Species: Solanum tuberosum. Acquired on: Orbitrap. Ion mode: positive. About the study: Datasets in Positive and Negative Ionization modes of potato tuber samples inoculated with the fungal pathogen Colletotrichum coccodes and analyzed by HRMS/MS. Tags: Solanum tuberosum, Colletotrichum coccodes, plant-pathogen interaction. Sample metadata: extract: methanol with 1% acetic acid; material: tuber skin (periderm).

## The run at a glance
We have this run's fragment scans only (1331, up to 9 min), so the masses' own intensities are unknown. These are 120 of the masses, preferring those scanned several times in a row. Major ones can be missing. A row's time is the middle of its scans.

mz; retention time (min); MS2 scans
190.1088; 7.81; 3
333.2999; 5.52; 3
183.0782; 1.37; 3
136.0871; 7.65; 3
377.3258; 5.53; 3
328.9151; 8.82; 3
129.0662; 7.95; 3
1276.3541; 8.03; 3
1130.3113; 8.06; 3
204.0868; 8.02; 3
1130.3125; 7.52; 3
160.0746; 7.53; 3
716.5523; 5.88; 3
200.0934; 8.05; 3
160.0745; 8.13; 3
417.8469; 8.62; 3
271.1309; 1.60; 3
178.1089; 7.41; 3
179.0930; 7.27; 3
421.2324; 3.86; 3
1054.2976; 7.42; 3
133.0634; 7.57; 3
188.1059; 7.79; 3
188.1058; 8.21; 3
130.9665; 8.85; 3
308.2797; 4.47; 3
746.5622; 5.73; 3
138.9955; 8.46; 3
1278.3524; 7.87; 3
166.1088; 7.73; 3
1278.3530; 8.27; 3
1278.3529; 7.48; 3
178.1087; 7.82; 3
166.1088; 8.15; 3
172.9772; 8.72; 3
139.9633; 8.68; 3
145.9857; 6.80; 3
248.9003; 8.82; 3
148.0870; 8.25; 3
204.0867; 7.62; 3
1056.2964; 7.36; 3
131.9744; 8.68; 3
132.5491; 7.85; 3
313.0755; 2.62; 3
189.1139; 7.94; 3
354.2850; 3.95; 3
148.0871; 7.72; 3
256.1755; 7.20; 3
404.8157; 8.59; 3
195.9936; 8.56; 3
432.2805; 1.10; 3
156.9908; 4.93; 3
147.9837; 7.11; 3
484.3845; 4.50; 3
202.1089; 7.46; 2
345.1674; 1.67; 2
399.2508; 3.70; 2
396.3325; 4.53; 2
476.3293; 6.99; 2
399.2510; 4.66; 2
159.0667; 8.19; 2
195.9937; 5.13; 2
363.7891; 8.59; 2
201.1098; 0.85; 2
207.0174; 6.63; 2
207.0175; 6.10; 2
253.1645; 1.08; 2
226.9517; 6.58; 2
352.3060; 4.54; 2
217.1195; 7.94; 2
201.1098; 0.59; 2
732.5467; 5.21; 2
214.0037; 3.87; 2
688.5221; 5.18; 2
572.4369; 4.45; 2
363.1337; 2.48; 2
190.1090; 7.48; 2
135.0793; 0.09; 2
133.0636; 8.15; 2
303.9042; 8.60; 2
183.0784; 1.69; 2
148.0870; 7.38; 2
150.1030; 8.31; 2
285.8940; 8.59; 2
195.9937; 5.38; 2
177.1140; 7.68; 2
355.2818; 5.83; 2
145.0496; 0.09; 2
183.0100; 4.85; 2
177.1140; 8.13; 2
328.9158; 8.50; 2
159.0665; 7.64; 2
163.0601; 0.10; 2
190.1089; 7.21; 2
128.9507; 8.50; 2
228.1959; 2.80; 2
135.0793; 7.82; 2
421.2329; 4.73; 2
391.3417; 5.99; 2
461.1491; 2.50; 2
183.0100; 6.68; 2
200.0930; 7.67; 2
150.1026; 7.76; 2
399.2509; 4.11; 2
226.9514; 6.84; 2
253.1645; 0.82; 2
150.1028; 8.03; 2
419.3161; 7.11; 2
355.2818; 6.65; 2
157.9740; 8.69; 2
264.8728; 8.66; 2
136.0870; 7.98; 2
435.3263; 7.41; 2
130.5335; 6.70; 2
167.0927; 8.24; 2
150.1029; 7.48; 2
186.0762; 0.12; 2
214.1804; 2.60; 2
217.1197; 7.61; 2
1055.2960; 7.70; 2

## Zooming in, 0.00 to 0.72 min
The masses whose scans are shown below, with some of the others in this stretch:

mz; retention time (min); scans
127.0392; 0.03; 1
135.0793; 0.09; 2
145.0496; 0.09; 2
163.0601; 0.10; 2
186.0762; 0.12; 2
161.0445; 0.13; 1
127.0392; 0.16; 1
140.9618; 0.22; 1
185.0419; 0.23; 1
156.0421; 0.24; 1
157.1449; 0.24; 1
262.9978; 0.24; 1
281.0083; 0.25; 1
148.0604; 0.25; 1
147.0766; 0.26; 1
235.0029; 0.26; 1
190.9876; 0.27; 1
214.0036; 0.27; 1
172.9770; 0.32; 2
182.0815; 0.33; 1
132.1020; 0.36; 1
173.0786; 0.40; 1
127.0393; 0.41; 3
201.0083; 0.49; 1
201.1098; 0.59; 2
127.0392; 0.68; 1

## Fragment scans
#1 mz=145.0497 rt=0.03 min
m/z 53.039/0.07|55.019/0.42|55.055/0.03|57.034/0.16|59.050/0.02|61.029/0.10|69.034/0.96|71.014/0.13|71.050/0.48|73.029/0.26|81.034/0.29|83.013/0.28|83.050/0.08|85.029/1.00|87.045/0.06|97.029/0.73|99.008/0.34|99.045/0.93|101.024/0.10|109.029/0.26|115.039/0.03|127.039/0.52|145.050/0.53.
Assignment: Ion formula C6H9O4+; adduct and structure open.

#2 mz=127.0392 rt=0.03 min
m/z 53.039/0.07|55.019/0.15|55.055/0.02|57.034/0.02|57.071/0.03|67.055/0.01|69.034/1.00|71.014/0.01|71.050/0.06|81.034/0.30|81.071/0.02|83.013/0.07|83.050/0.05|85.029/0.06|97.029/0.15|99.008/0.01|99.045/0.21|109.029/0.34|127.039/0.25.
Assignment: Peaks explained: 109.029 C6H5O2+, 81.034 C5H5O+, 69.034 C4H5O+. Ion formula C6H7O3+; adduct and structure open.

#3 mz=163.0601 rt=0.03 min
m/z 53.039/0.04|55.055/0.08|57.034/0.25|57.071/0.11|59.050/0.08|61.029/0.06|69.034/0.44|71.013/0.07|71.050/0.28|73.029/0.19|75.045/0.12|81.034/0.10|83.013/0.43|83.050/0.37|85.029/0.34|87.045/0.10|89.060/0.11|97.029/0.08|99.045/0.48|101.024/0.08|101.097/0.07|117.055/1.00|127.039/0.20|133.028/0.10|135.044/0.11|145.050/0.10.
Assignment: Ion formula C6H11O5+; adduct and structure open.

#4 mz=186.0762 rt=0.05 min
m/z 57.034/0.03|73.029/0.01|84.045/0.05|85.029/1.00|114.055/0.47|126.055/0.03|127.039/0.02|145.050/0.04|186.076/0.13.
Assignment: Fragments: 114.055 C5H8NO2+, 85.029 C4H5O2+, 84.045 C4H6NO+. Ion formula C8H12NO4+; adduct and structure open.

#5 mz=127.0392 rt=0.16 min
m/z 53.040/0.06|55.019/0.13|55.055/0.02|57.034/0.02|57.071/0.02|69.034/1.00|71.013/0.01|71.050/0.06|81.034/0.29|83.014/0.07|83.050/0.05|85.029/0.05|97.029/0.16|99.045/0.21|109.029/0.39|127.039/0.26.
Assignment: Ion formula C6H7O3+; adduct and structure open.

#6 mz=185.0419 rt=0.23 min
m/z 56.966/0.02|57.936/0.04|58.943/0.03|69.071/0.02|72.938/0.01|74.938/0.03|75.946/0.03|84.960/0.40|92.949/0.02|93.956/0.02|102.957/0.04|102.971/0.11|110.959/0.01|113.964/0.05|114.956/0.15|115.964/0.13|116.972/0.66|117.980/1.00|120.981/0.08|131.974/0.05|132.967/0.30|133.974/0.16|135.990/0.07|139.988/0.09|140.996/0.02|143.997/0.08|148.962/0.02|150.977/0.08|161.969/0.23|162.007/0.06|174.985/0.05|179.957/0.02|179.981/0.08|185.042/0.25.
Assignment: Ion formula C6H10NaO5+; adduct and structure open. Another ion of the same compound would help confirm this. Much of the strong signal is not assigned to this ion.

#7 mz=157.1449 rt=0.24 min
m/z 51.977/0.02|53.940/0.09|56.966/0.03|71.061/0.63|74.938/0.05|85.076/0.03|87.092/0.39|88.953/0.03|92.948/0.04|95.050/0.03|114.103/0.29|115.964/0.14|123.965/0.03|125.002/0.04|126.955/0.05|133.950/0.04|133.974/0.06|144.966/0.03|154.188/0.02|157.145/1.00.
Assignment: Assigned ions: 114.103 C5H12N3+, 87.092 C4H11N2+, 85.076 C4H9N2+, 71.061 C3H7N2+. C7H17N4+; most likely C7H16N4 as [M+H]+. No structure assigned.
Chance of each structure for C7H16N4 [M+H]+: 1-imidazolidin-2-ylpiperazine, C1CN(C2NCCN2)CCN1 (16%); none of these (84%)

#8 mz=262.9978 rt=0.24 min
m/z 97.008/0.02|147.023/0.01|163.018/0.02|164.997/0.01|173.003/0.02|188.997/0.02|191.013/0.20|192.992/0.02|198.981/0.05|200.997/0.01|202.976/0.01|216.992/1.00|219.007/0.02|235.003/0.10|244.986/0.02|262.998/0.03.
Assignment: Losses from the precursor: CO to 235.003, CH2O2 to 216.992. Candidate ion formulas, none certain: C7H7N2O7S+ 0.65. The first would be C7H6N2O7S as [M+H]+. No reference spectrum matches.

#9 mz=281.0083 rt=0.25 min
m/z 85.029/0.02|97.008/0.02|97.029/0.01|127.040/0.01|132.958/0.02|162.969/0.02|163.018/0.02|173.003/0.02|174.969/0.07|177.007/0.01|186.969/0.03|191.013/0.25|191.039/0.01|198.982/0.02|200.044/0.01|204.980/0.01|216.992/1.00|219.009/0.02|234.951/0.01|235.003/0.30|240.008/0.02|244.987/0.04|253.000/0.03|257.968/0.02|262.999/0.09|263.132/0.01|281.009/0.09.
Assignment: Losses from the precursor: CH2O2 to 235.003, CH2O2 + H2O to 216.992. Candidate ion formulas, none certain: C7H9N2O8S+ 0.23. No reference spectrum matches.

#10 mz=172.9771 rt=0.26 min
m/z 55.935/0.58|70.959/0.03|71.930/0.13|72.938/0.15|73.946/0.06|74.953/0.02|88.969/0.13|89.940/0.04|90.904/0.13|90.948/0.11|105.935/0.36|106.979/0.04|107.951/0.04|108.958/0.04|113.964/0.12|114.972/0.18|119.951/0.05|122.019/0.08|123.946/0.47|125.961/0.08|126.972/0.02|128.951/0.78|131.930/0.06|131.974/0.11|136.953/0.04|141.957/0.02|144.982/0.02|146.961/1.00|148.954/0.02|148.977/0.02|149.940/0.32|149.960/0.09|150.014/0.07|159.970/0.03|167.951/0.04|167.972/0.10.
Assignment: Likely inorganic or metal-containing ion.

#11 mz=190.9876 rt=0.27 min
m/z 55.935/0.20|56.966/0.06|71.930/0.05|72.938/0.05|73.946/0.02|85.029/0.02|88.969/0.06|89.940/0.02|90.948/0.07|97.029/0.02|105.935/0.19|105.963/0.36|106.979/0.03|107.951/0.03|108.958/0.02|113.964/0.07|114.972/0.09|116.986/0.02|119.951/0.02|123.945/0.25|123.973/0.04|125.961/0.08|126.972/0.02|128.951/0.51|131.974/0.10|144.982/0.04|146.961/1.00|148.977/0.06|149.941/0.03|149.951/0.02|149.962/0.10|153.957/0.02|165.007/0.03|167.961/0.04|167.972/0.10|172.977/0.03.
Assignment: Likely inorganic or metal-containing ion.

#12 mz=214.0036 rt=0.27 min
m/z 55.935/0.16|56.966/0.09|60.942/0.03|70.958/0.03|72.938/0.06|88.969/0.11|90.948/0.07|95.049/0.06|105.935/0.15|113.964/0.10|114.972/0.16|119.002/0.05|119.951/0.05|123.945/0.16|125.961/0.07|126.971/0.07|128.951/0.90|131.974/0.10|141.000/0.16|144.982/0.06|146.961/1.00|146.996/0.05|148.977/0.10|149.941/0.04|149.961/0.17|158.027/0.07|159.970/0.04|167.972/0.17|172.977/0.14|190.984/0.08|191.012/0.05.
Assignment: Likely inorganic or metal-containing ion.

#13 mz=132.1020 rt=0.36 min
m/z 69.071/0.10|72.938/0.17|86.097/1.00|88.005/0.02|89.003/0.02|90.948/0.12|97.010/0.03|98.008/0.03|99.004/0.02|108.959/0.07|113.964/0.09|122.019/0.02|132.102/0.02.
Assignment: Losses from the precursor: CH2O2 to 86.097. Peaks explained: 86.097 C5H12N+, 69.071 C5H9+. Tentatively Isoleucine, CCC(C)C(N)C(=O)O or a related isomer (C6H13NO2, [M+H]+). Class: Carboxylic acids and derivatives.

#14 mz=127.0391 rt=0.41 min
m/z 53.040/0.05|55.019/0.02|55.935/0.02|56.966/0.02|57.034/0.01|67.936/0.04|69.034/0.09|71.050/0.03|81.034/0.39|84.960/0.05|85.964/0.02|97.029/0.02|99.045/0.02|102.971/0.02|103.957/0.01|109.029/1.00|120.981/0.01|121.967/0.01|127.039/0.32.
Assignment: Ion formula C6H7O3+; adduct and structure open.

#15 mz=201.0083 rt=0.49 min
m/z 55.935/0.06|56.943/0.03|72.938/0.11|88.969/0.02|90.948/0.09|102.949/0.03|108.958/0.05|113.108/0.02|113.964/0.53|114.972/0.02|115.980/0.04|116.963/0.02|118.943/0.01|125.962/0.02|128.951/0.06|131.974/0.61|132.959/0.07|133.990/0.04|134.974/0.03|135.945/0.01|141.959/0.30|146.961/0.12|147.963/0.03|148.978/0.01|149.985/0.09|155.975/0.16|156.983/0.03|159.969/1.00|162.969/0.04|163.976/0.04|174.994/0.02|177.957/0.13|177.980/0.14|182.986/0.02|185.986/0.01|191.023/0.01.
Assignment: Likely inorganic or metal-containing ion.

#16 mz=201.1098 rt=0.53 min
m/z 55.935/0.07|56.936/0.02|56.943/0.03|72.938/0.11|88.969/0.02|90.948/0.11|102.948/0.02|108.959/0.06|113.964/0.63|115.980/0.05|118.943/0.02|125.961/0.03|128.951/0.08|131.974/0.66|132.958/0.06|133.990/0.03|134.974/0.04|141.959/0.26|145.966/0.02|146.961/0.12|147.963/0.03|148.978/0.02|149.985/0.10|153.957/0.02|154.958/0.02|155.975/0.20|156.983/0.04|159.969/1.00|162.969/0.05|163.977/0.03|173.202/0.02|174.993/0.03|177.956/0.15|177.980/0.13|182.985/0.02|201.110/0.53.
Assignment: Likely inorganic or metal-containing ion.

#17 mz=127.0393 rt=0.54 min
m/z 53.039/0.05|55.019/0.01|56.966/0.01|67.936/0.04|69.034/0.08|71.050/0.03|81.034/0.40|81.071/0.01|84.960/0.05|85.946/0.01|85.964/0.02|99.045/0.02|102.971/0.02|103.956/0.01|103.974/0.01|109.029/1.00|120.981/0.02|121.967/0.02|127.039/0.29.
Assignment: Assigned ions: 109.029 C6H5O2+, 81.034 C5H5O+, 69.034 C4H5O+, 53.039 C4H5+. Ion formula C6H7O3+; adduct and structure open.

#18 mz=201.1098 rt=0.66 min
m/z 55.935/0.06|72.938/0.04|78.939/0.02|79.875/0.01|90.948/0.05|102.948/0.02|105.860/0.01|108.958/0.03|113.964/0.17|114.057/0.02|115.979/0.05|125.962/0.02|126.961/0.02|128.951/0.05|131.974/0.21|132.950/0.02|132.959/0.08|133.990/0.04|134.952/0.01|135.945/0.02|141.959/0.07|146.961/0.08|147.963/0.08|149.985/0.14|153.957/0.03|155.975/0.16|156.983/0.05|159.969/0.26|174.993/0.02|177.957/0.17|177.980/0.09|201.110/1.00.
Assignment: Likely inorganic or metal-containing ion.

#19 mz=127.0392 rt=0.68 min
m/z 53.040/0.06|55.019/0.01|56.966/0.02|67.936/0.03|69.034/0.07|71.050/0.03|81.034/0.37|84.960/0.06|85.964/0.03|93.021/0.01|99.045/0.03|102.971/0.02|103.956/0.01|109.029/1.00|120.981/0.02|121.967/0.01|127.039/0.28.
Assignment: Ion formula C6H7O3+; adduct and structure open.

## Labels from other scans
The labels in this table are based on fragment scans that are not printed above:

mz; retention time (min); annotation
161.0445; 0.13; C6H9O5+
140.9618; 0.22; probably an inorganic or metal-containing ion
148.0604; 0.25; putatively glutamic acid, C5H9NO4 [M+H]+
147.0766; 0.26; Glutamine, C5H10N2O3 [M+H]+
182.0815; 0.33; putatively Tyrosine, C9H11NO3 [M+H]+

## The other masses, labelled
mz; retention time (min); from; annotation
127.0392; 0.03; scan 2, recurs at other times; C6H7O3+ (perhaps background, or a peak's tail)
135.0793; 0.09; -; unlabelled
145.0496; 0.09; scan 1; C6H9O4+
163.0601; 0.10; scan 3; C6H11O5+
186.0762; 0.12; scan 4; C8H12NO4+
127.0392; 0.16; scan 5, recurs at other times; C6H7O3+ (perhaps background, or a peak's tail)
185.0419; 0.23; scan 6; probably C6H10NaO5+ (the spectrum may be mixed)
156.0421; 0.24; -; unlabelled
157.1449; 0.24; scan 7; probably C7H16N4 [M+H]+
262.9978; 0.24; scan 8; unlabelled
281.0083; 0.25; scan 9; unlabelled
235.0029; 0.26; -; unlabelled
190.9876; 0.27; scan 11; probably an inorganic or metal-containing ion
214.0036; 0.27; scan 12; probably an inorganic or metal-containing ion
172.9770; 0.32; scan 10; probably an inorganic or metal-containing ion
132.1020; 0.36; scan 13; tentatively Isoleucine or an isomer, C6H13NO2 [M+H]+
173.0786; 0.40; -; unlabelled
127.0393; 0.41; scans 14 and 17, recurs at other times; C6H7O3+ (perhaps background, or a peak's tail)
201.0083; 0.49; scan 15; probably an inorganic or metal-containing ion
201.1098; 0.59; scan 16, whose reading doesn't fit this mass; unlabelled
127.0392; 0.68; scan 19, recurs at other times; C6H7O3+ (perhaps background, or a peak's tail)